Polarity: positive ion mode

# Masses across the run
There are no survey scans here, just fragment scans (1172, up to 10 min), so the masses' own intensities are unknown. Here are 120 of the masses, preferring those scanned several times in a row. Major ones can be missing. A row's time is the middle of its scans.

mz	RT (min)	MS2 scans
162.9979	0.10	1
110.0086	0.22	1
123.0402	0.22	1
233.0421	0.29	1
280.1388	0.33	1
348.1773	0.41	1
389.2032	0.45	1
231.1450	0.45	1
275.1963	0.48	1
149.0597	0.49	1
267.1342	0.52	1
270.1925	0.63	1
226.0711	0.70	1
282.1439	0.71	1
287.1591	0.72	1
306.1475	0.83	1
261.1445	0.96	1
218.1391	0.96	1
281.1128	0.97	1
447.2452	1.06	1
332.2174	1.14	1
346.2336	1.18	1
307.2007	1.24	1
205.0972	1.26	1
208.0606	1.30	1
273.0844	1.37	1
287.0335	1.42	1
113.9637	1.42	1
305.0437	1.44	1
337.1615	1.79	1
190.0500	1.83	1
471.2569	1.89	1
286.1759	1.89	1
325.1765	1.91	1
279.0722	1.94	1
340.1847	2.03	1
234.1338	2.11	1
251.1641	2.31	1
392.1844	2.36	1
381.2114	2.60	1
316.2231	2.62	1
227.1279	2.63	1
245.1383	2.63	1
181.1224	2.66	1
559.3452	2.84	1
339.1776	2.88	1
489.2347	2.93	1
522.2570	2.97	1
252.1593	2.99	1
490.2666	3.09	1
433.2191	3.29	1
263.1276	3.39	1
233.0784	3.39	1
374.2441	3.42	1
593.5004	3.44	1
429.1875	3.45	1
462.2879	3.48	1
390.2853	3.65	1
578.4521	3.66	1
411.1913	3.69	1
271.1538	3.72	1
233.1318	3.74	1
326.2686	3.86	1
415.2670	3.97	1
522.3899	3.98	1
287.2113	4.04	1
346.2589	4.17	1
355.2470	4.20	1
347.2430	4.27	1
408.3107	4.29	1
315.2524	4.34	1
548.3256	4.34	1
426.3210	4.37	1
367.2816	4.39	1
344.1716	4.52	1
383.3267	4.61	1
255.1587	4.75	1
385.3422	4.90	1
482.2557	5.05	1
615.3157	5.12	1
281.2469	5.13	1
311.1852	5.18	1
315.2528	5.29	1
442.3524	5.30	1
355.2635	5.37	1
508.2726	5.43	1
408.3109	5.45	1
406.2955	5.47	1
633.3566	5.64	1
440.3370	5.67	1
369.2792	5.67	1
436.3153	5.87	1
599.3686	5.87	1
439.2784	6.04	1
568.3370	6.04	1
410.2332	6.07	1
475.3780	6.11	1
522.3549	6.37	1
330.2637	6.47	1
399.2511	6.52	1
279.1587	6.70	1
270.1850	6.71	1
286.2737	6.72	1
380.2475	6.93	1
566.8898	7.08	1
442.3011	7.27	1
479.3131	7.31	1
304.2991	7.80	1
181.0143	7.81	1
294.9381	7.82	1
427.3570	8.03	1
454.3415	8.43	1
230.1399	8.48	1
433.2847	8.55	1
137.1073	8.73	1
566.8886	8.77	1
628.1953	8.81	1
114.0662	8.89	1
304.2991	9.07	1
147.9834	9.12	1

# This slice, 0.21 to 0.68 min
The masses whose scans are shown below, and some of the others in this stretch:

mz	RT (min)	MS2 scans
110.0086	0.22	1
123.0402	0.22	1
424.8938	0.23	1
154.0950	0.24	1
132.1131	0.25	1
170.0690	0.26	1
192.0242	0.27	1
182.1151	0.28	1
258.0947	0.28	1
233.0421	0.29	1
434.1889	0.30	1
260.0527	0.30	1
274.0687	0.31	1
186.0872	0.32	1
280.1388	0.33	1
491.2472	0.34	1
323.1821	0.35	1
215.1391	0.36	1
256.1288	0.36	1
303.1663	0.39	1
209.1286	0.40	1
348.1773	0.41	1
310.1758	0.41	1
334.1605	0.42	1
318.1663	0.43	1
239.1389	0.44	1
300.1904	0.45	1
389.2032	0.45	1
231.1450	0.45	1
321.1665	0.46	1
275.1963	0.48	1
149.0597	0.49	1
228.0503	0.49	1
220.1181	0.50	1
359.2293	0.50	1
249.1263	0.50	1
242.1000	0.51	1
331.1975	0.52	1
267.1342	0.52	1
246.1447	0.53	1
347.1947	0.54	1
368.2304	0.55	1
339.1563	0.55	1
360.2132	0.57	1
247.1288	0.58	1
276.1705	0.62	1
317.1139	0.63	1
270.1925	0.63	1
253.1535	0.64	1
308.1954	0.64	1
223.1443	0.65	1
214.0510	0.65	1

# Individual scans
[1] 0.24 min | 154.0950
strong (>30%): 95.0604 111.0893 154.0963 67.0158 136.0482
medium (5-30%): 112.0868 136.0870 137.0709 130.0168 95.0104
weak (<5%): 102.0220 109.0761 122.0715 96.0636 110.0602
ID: Best ion formula, uncertain: C5H13N3NaO+.
Peak formulas, by exact mass:
  m/z 154.0963 precursor
  m/z 112.0868 C5H10N3+
  m/z 111.0893 C4H12N2Na+ loss of HNCO
  m/z 95.0604 C5H7N2+
  m/z 67.0158 C2H4NaO+ loss of C3H9N3

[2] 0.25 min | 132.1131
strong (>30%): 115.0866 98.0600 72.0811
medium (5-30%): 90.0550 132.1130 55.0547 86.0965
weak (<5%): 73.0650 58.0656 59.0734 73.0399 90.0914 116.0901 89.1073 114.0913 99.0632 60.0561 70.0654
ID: [M+H]+ of C5H13N3O; best candidate, uncertain: N-carbamoylputrescine, NCCCCNC(N)=O. Class: Carboximidic acids and derivatives.
Chance of each structure for C5H13N3O [M+H]+:
  N-carbamoylputrescine, NCCCCNC(N)=O, p=68%
  other, p=32%
Peak formulas, by exact mass:
  m/z 132.1130 precursor
  m/z 115.0866 C5H11N2O+ loss of NH3
  m/z 73.0650 C4H9O+ loss of CH5N3
  m/z 72.0811 C4H10N+ loss of CH4N2O
  m/z 58.0656 C3H8N+ loss of C2H6N2O
  m/z 55.0547 C4H7+ loss of CH7N3O

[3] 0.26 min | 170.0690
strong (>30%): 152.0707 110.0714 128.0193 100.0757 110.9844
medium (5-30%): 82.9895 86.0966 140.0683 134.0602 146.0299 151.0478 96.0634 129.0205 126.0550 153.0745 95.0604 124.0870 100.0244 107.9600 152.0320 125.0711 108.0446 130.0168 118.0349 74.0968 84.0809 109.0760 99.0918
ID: Comes out with scan 2, and together they fit one molecule, C5H13N3O, as [M+H]+ there and [M+K]+ here. The ion is then C5H13KN3O+.

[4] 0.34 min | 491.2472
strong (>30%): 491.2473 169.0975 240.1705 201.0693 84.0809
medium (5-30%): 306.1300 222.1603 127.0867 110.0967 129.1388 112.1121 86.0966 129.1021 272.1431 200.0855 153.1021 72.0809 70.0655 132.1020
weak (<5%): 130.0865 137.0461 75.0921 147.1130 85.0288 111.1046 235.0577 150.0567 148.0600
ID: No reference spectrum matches. Candidate ion formulas, none certain: C28H35N4O2S+ 0.08. By mass alone: 169.0975 C8H13N2O2+, 147.1130 C6H15N2O2+, 132.1020 C6H14NO2+, 130.0865 C6H12NO2+, 129.1388 C7H17N2+, 112.1121 C7H14N+, 110.0967 C7H12N+, 86.0966 C5H12N+, 85.0288 C4H5O2+, 84.0809 C5H10N+, 75.0921 C3H11N2+, 72.0809 C4H10N+, 70.0655 C4H8N+. Commonly read as 86.0966 (leucine or isoleucine immonium), 84.0809 (lysine or pipecolate immonium), though other structures fit.

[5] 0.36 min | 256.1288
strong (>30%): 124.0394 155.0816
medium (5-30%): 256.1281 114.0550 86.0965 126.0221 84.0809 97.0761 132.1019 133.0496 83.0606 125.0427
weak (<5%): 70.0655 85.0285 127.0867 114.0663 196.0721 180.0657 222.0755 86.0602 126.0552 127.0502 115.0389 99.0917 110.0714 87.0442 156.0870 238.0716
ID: Ion formula C11H18N3O4+; adduct and structure open. Class: Carboxylic acids and derivatives. This scan alone may not settle the call.
Peak formulas, by exact mass:
  m/z 256.1281 precursor
  m/z 196.0721 C8H10N3O3+ loss of C3H8O
  m/z 180.0657 C9H10NO3+ loss of C2H8N2O
  m/z 155.0816 C7H11N2O2+
  m/z 133.0496 C5H9O4+
  m/z 132.1019 C6H14NO2+
  m/z 127.0867 C6H11N2O+
  m/z 124.0394 C6H6NO2+
  m/z 114.0663 C4H8N3O+
  m/z 114.0550 C5H8NO2+
  m/z 97.0761 C5H9N2+
  m/z 86.0965 C5H12N+
  m/z 85.0285 C4H5O2+
  m/z 84.0809 C5H10N+
  m/z 83.0606 C4H7N2+
  m/z 70.0655 C4H8N+

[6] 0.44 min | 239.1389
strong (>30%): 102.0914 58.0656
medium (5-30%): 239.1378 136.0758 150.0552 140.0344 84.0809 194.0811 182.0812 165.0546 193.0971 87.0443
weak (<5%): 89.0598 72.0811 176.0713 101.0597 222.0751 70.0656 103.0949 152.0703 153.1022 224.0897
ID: Best ion formula, uncertain: C12H19N2O3+. This scan alone may not settle the call.
Peak formulas, by exact mass:
  m/z 239.1378 precursor
  m/z 194.0811 C10H12NO3+ loss of C2H7N
  m/z 193.0971 C10H13N2O2+ loss of C2H6O
  m/z 182.0812 C9H12NO3+ loss of C3H7N
  m/z 165.0546 C9H9O3+ loss of C3H10N2
  m/z 150.0552 C8H8NO2+ loss of C4H11NO
  m/z 140.0344 C6H6NO3+ loss of C6H13N
  m/z 136.0758 C8H10NO+
  m/z 102.0914 C5H12NO+
  m/z 87.0443 C4H7O2+
  m/z 84.0809 C5H10N+
  m/z 58.0656 C3H8N+

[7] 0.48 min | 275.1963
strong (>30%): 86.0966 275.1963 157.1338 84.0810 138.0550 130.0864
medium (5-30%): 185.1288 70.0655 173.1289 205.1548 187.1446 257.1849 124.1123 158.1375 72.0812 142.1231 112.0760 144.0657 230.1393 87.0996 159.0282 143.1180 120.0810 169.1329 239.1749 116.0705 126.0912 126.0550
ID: Ion C13H27N2O4+, likely [M+H]+ of C13H26N2O4; structure open.
Peak formulas, by exact mass:
  m/z 275.1963 precursor
  m/z 257.1849 C13H25N2O3+ loss of H2O
  m/z 239.1749 C13H23N2O2+ loss of 2 H2O
  m/z 230.1393 C11H20NO4+ loss of C2H7N
  m/z 205.1548 C9H21N2O3+ loss of C4H6O
  m/z 187.1446 C9H19N2O2+ loss of C4H8O2
  m/z 185.1288 C9H17N2O2+ loss of C4H10O2
  m/z 173.1289 C8H17N2O2+
  m/z 169.1329 C9H17N2O+
  m/z 157.1338 C8H17N2O+
  m/z 144.0657 C6H10NO3+
  m/z 143.1180 C7H15N2O+
  m/z 142.1231 C8H16NO+
  m/z 138.0550 C7H8NO2+
  m/z 130.0864 C6H12NO2+
  m/z 126.0912 C7H12NO+
  m/z 126.0550 C6H8NO2+
  m/z 124.1123 C8H14N+
  m/z 120.0810 C8H10N+
  m/z 116.0705 C5H10NO2+
  m/z 112.0760 C6H10NO+
  m/z 86.0966 C5H12N+
  m/z 84.0810 C5H10N+
  m/z 72.0812 C4H10N+
  m/z 70.0655 C4H8N+

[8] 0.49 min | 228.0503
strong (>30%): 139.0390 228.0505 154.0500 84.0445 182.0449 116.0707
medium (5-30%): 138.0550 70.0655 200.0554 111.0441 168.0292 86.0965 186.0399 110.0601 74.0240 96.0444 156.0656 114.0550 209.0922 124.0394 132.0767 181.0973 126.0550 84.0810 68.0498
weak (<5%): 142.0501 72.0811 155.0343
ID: Best ion formula, uncertain: C9H10NO6+.
Peak formulas, by exact mass:
  m/z 228.0505 precursor
  m/z 200.0554 C8H10NO5+ loss of CO
  m/z 186.0399 C7H8NO5+ loss of C2H2O
  m/z 182.0449 C8H8NO4+ loss of CH2O2
  m/z 168.0292 C7H6NO4+ loss of C2H4O2
  m/z 156.0656 C7H10NO3+ loss of C2O3
  m/z 155.0343 C7H7O4+ loss of C2H3NO2
  m/z 154.0500 C7H8NO3+ loss of C2H2O3
  m/z 142.0501 C6H8NO3+ loss of C3H2O3
  m/z 139.0390 C7H7O3+ loss of C2H3NO3
  m/z 138.0550 C7H8NO2+ loss of C2H2O4
  m/z 126.0550 C6H8NO2+
  m/z 124.0394 C6H6NO2+
  m/z 114.0550 C5H8NO2+
  m/z 111.0441 C6H7O2+
  m/z 110.0601 C6H8NO+
  m/z 96.0444 C5H6NO+
  m/z 84.0445 C4H6NO+
  m/z 74.0240 C2H4NO2+
  m/z 68.0498 C4H6N+

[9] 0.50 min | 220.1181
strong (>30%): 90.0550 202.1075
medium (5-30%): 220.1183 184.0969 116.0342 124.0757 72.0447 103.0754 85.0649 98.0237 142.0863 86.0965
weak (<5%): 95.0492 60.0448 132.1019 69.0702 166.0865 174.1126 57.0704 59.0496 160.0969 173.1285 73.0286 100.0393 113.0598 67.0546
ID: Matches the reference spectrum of pantothenic acid. Formula C9H17NO5, ion [M+H]+, structure OCC(C)(C)C(O)C(=O)NCCC(=O)O. (Organooxygen compounds).
Peak formulas, by exact mass:
  m/z 220.1183 precursor
  m/z 202.1075 C9H16NO4+ loss of H2O
  m/z 184.0969 C9H14NO3+ loss of 2 H2O
  m/z 174.1126 C8H16NO3+ loss of CH2O2
  m/z 166.0865 C9H12NO2+ loss of 3 H2O
  m/z 160.0969 C7H14NO3+ (*CNC(=O)C(O)C(C)(C)CO)
  m/z 142.0863 C7H12NO2+ loss of C2H6O3
  m/z 124.0757 C7H10NO+
  m/z 116.0342 C4H6NO3+ (*C(=O)NCCC(=O)O)
  m/z 113.0598 C6H9O2+
  m/z 103.0754 C5H11O2+ (*C(O)C(C)(C)CO)
  m/z 100.0393 C4H6NO2+
  m/z 98.0237 C4H4NO2+
  m/z 95.0492 C6H7O+
  m/z 90.0550 C3H8NO2+
  m/z 86.0965 C5H12N+
  m/z 85.0649 C5H9O+
  m/z 73.0286 C3H5O2+
  m/z 72.0447 C3H6NO+
  m/z 69.0702 C5H9+
  m/z 67.0546 C5H7+
  m/z 59.0496 C3H7O+
  m/z 57.0704 C4H9+

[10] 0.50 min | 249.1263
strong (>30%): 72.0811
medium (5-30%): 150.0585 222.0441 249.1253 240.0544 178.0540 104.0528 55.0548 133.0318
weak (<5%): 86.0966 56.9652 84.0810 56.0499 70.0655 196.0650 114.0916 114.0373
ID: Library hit: CSCCC(NC(=O)C(N)C(C)C)C(=O)O; C10H20N2O3S; [M+H]+. Compound class: Carboxylic acids and derivatives.
Peak formulas, by exact mass:
  m/z 249.1253 precursor
  m/z 150.0585 C5H12NO2S+ (*NC(CCSC)C(=O)O)
  m/z 133.0318 C5H9O2S+ (*C(CCSC)C(=O)O)
  m/z 104.0528 C4H10NS+
  m/z 86.0966 C5H12N+
  m/z 84.0810 C5H10N+
  m/z 72.0811 C4H10N+ valine immonium
  m/z 70.0655 C4H8N+
  m/z 56.0499 C3H6N+
  m/z 55.0548 C4H7+

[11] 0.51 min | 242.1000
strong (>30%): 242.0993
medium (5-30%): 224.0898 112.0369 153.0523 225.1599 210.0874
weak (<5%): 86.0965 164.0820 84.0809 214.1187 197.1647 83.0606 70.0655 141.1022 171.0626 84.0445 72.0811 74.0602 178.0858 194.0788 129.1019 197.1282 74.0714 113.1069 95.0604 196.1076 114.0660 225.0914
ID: Comes out with scan 9, and the two masses fit one molecule, C9H17NO5, as [M+H]+ there and [M+Na]+ here. The ion is then C9H17NNaO5+.
Chance of each structure for C9H17NO5 [M+Na]+:
  pantothenic acid, CC(C)(CO)C(O)C(=O)NCCC(=O)O, p=27%
  other, p=73%
Peak formulas, by exact mass:
  m/z 242.0993 precursor
  m/z 224.0898 C9H15NNaO4+ loss of H2O
  m/z 194.0788 C8H13NNaO3+ loss of CH4O2
  m/z 171.0626 C6H12NaO4+ loss of C3H5NO
  m/z 153.0523 C6H10NaO3+ loss of C3H7NO2
  m/z 112.0369 C3H7NNaO2+
  m/z 86.0965 C5H12N+
  m/z 84.0809 C5H10N+
  m/z 84.0445 C4H6NO+
  m/z 74.0602 C3H8NO+
  m/z 72.0811 C4H10N+
  m/z 70.0655 C4H8N+

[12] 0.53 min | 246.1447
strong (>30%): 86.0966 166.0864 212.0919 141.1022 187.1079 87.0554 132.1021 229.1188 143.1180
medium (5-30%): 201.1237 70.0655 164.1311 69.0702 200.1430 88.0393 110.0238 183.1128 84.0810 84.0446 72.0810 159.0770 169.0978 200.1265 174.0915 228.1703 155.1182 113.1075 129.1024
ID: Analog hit: aspartylleucine | CC(C)CC(NC(=O)C(N)CC(=O)O)C(=O)O | [M+H]+ | delta -0.9840 | +HN -O. That gives C10H19N3O4 ([M+H]+). The link is tentative.
Peak formulas, by exact mass:
  m/z 229.1188 C10H17N2O4+ loss of NH3
  m/z 201.1237 C9H17N2O3+ loss of CH3NO
  m/z 187.1079 C8H15N2O3+ loss of C2H5NO
  m/z 183.1128 C9H15N2O2+ loss of CH5NO2
  m/z 169.0978 C8H13N2O2+ loss of C2H7NO2
  m/z 166.0864 C9H12NO2+
  m/z 155.1182 C8H15N2O+ loss of C2H5NO3
  m/z 143.1180 C7H15N2O+
  m/z 141.1022 C7H13N2O+
  m/z 132.1021 C6H14NO2+
  m/z 129.1024 C6H13N2O+
  m/z 113.1075 C6H13N2+
  m/z 110.0238 C5H4NO2+
  m/z 88.0393 C3H6NO2+
  m/z 87.0554 C3H7N2O+
  m/z 86.0966 C5H12N+
  m/z 84.0810 C5H10N+
  m/z 84.0446 C4H6NO+
  m/z 72.0810 C4H10N+
  m/z 70.0655 C4H8N+
  m/z 69.0702 C5H9+

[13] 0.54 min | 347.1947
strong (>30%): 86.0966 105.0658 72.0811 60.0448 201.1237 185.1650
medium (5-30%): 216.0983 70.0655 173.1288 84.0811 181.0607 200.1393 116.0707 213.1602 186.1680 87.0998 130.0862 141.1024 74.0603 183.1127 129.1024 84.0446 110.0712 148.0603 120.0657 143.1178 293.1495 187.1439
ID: Ion C14H27N4O6+, likely [M+H]+ of C14H26N4O6; structure open.
Peak formulas, by exact mass:
  m/z 216.0983 C8H14N3O4+
  m/z 213.1602 C11H21N2O2+
  m/z 201.1237 C9H17N2O3+
  m/z 200.1393 C9H18N3O2+
  m/z 187.1439 C9H19N2O2+
  m/z 185.1650 C10H21N2O+
  m/z 183.1127 C9H15N2O2+
  m/z 181.0607 C8H9N2O3+
  m/z 173.1288 C8H17N2O2+
  m/z 148.0603 C5H10NO4+
  m/z 143.1178 C7H15N2O+
  m/z 141.1024 C7H13N2O+
  m/z 130.0862 C6H12NO2+
  m/z 129.1024 C6H13N2O+
  m/z 120.0657 C4H10NO3+
  m/z 116.0707 C5H10NO2+
  m/z 110.0712 C5H8N3+
  m/z 105.0658 C3H9N2O2+
  m/z 86.0966 C5H12N+
  m/z 84.0811 C5H10N+
  m/z 84.0446 C4H6NO+
  m/z 74.0603 C3H8NO+
  m/z 72.0811 C4H10N+
  m/z 70.0655 C4H8N+
  m/z 60.0448 C2H6NO+

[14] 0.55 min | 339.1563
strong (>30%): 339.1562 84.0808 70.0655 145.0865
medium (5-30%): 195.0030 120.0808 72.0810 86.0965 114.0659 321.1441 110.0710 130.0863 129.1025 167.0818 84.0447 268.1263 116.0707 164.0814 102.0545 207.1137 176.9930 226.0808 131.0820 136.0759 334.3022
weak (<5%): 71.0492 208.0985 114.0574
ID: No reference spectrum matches. Candidate ion formulas, none certain: C16H23N2O6+ 0.12. By mass alone: 167.0818 C8H11N2O2+, 145.0865 C7H13O3+, 136.0759 C8H10NO+, 129.1025 C6H13N2O+, 120.0808 C8H10N+, 116.0707 C5H10NO2+, 114.0659 C4H8N3O+, 110.0710 C5H8N3+, 102.0545 C4H8NO2+, 86.0965 C5H12N+, 84.0808 C5H10N+, 84.0447 C4H6NO+, 72.0810 C4H10N+, 71.0492 C4H7O+, 70.0655 C4H8N+. Commonly read as 120.0808 (phenylalanine immonium), 110.0710 (histidine immonium), 86.0965 (leucine or isoleucine immonium), though other structures fit.

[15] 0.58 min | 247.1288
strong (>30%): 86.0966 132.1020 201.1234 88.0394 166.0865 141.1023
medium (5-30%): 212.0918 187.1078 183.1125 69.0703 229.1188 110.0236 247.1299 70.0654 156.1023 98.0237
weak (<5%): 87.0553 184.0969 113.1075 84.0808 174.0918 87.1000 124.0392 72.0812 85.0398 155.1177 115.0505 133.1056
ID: [M+H]+, C10H18N2O5, CC(C)CC(NC(=O)C(N)CC(=O)O)C(=O)O, aspartylleucine [level 2] Stereochemistry is not determined. Class: Carboxylic acids and derivatives.
Peak formulas, by exact mass:
  m/z 247.1299 precursor
  m/z 229.1188 C10H17N2O4+ loss of H2O
  m/z 212.0918 C10H14NO4+ loss of H2O + NH3
  m/z 201.1234 C9H17N2O3+ loss of CH2O2
  m/z 187.1078 C8H15N2O3+ loss of C2H4O2
  m/z 184.0969 C9H14NO3+ loss of CH5NO2
  m/z 183.1125 C9H15N2O2+ loss of CH2O2 + H2O
  m/z 166.0865 C9H12NO2+
  m/z 156.1023 C8H14NO2+ loss of C2H5NO3
  m/z 155.1177 C8H15N2O+ loss of C2H4O4
  m/z 141.1023 C7H13N2O+
  m/z 132.1020 C6H14NO2+
  m/z 124.0392 C6H6NO2+
  m/z 115.0505 C4H7N2O2+
  m/z 113.1075 C6H13N2+
  m/z 110.0236 C5H4NO2+
  m/z 98.0237 C4H4NO2+
  m/z 88.0394 C3H6NO2+
  m/z 87.0553 C3H7N2O+
  m/z 86.0966 C5H12N+
  m/z 85.0398 C3H5N2O+
  m/z 84.0808 C5H10N+
  m/z 72.0812 C4H10N+
  m/z 70.0654 C4H8N+
  m/z 69.0703 C5H9+

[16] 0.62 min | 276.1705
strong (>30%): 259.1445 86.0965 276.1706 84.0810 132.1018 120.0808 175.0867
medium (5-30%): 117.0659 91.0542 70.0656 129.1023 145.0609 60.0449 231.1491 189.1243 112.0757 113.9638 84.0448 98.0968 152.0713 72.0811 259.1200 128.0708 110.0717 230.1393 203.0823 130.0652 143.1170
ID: Ion formula C15H22N3O2+; adduct and structure open. Class: Carboxylic acids and derivatives.
Chance of each structure for C15H21N3O2 [M+H]+:
  3-(4-aminobutyl)-6-benzylpiperazine-2,5-dione, NCCCCC1NC(=O)C(Cc2ccccc2)NC1=O, p=11%
  other, p=89%
Peak formulas, by exact mass:
  m/z 276.1706 precursor
  m/z 259.1445 C15H19N2O2+ loss of NH3
  m/z 231.1491 C14H19N2O+ loss of CH3NO
  m/z 203.0823 C11H11N2O2+ loss of C4H11N
  m/z 175.0867 C10H11N2O+
  m/z 152.0713 C8H10NO2+
  m/z 132.1018 C6H14NO2+
  m/z 130.0652 C9H8N+
  m/z 129.1023 C6H13N2O+
  m/z 128.0708 C6H10NO2+
  m/z 120.0808 C8H10N+
  m/z 117.0659 C4H9N2O2+
  m/z 112.0757 C6H10NO+
  m/z 110.0717 C5H8N3+
  m/z 98.0968 C6H12N+
  m/z 91.0542 C7H7+
  m/z 86.0965 C5H12N+
  m/z 84.0810 C5H10N+
  m/z 84.0448 C4H6NO+
  m/z 72.0811 C4H10N+
  m/z 70.0656 C4H8N+
  m/z 60.0449 C2H6NO+

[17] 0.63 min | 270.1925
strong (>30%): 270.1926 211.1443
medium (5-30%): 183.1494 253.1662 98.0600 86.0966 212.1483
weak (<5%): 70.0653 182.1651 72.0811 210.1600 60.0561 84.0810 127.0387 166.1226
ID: Tentatively cyclo(L-Leu-Arg), CC(C)CC1NC(=O)C(CCCNC(=N)N)NC1=O or a related isomer (C12H23N5O2, [M+H]+). Class: Carboxylic acids and derivatives.
Chance of each structure for C12H23N5O2 [M+H]+:
  cyclo(L-Leu-Arg), CC(C)CC1NC(=O)C(CCCNC(=N)N)NC1=O, p=36%
  CCC(C)C1NC(=O)C(CCCNC(=N)N)NC1=O (in silico), p=8%
  other, p=56%
Peak formulas, by exact mass:
  m/z 270.1926 precursor
  m/z 253.1662 C12H21N4O2+ loss of NH3
  m/z 211.1443 C11H19N2O2+ loss of CH5N3
  m/z 183.1494 C10H19N2O+ loss of C2H5N3O
  m/z 98.0600 C5H8NO+
  m/z 86.0966 C5H12N+
  m/z 70.0653 C4H8N+

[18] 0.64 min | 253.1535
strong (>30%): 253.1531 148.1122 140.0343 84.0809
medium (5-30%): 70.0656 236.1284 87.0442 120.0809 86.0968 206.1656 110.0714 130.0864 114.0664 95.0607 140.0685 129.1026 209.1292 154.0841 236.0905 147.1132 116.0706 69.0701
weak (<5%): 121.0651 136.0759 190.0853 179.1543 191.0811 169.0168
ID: Best ion formula, uncertain: C11H22N2NaO3+. This scan alone may not settle the call.
Peak formulas, by exact mass:
  m/z 253.1531 precursor
  m/z 179.1543 C11H19N2+
  m/z 154.0841 C6H13NNaO2+ loss of C5H9NO
  m/z 148.1122 C10H14N+
  m/z 147.1132 C6H15N2O2+
  m/z 140.0685 C5H11NNaO2+
  m/z 136.0759 C8H10NO+
  m/z 130.0864 C6H12NO2+
  m/z 129.1026 C6H13N2O+
  m/z 121.0651 C8H9O+
  m/z 120.0809 C8H10N+
  m/z 116.0706 C5H10NO2+
  m/z 95.0607 C5H7N2+
  m/z 87.0442 C4H7O2+
  m/z 86.0968 C5H12N+
  m/z 84.0809 C5H10N+
  m/z 70.0656 C4H8N+
  m/z 69.0701 C5H9+

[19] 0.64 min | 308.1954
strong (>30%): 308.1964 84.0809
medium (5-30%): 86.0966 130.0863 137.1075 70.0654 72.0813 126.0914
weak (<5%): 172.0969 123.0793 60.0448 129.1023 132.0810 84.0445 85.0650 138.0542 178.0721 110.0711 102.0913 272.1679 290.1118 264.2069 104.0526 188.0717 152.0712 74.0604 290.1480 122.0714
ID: Ion formula C16H26N3O3+; adduct and structure open. Class: Carboxylic acids and derivatives.
Chance of each structure for C16H25N3O3 [M+H]+:
  CC(=O)NC(CCCCn1c(C)nc2c1CCCC2)C(=O)O (in silico), p=9%
  CC(=O)NC(CCCCn1ccnc1C1CCCC1)C(=O)O (in silico), p=4%
  other, p=87%
Peak formulas, by exact mass:
  m/z 308.1964 precursor
  m/z 264.2069 C15H26N3O+ loss of CO2
  m/z 172.0969 C8H14NO3+
  m/z 152.0712 C8H10NO2+
  m/z 138.0542 C7H8NO2+
  m/z 137.1075 C8H13N2+
  m/z 132.0810 C9H10N+
  m/z 130.0863 C6H12NO2+
  m/z 129.1023 C6H13N2O+
  m/z 126.0914 C7H12NO+
  m/z 122.0714 C6H8N3+
  m/z 110.0711 C5H8N3+
  m/z 102.0913 C5H12NO+
  m/z 86.0966 C5H12N+
  m/z 85.0650 C5H9O+
  m/z 84.0809 C5H10N+
  m/z 84.0445 C4H6NO+
  m/z 74.0604 C3H8NO+
  m/z 72.0813 C4H10N+
  m/z 70.0654 C4H8N+
  m/z 60.0448 C2H6NO+

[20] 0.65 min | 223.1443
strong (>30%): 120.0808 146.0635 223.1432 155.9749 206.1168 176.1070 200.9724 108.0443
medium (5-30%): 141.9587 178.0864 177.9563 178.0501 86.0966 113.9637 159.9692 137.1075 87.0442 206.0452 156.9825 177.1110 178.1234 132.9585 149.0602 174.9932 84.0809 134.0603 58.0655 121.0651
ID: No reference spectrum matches. No formula scored well. Precursor loses NH3 to 206.1168, CH3NO to 178.1234, C2H7N to 178.0864. By mass alone: 137.1075 C8H13N2+, 121.0651 C8H9O+, 120.0808 C8H10N+, 87.0442 C4H7O2+, 86.0966 C5H12N+, 84.0809 C5H10N+, 58.0655 C3H8N+. Commonly read as 120.0808 (phenylalanine immonium), 86.0966 (leucine or isoleucine immonium), though other structures fit.

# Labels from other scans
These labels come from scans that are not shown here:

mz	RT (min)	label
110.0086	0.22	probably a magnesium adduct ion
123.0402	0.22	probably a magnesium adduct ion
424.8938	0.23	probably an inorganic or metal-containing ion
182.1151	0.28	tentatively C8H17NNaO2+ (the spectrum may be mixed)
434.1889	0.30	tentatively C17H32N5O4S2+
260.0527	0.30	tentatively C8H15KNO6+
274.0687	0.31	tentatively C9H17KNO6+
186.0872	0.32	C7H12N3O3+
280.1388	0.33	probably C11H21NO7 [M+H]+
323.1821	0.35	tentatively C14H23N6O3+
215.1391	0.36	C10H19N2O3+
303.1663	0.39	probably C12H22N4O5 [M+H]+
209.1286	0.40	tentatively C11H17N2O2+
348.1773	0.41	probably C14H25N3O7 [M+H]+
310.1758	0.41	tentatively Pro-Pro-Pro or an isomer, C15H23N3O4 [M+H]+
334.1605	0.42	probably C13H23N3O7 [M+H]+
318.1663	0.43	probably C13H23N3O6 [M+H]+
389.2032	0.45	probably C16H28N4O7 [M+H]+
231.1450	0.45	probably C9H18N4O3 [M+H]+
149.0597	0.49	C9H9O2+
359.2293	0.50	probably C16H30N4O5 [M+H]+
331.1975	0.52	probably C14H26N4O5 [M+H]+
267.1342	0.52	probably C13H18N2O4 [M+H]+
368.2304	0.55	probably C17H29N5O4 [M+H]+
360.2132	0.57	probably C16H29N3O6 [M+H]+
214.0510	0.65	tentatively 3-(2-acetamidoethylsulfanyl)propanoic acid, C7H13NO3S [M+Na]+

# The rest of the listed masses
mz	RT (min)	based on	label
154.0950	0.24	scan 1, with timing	probably [M+Na]+ of the molecule that gives 132.1131 (tentatively N-carbamoylputrescine)
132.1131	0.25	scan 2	tentatively N-carbamoylputrescine, C5H13N3O [M+H]+
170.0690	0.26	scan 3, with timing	probably [M+K]+ of the molecule that gives 132.1131 (tentatively N-carbamoylputrescine)
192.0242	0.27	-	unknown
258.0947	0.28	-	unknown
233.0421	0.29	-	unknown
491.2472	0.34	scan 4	unknown
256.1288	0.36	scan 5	probably C11H18N3O4+
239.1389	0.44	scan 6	tentatively C12H19N2O3+
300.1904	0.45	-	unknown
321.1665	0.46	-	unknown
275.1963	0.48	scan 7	probably C13H26N2O4 [M+H]+
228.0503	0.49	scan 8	tentatively C9H10NO6+
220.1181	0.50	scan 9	putatively pantothenic acid, C9H17NO5 [M+H]+
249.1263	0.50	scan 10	putatively CSCCC(NC(=O)C(N)C(C)C)C(=O)O, C10H20N2O3S [M+H]+
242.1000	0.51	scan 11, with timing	probably [M+Na]+ of the molecule that gives 220.1181 (putatively pantothenic acid)
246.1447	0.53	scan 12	probably C10H19N3O4 [M+H]+
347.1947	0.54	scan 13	probably C14H26N4O6 [M+H]+
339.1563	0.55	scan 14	unknown
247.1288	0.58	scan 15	putatively aspartylleucine or an isomer, C10H18N2O5 [M+H]+
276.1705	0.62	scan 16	C15H22N3O2+
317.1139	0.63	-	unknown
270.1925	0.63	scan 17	tentatively cyclo(L-Leu-Arg) or an isomer, C12H23N5O2 [M+H]+
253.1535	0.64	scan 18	tentatively C11H22N2NaO3+
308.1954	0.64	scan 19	C16H26N3O3+
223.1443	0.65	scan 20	unknown

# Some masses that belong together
- At 0.25 min, 3 masses probably come from one molecule, tentatively N-carbamoylputrescine (C5H13N3O): 132.1131 [M+H]+, 154.0950 [M+Na]+ and 170.0690 [M+K]+.
- At 0.50 min, 2 masses probably come from one molecule, putatively pantothenic acid (C9H17NO5): 220.1181 [M+H]+ and 242.1000 [M+Na]+.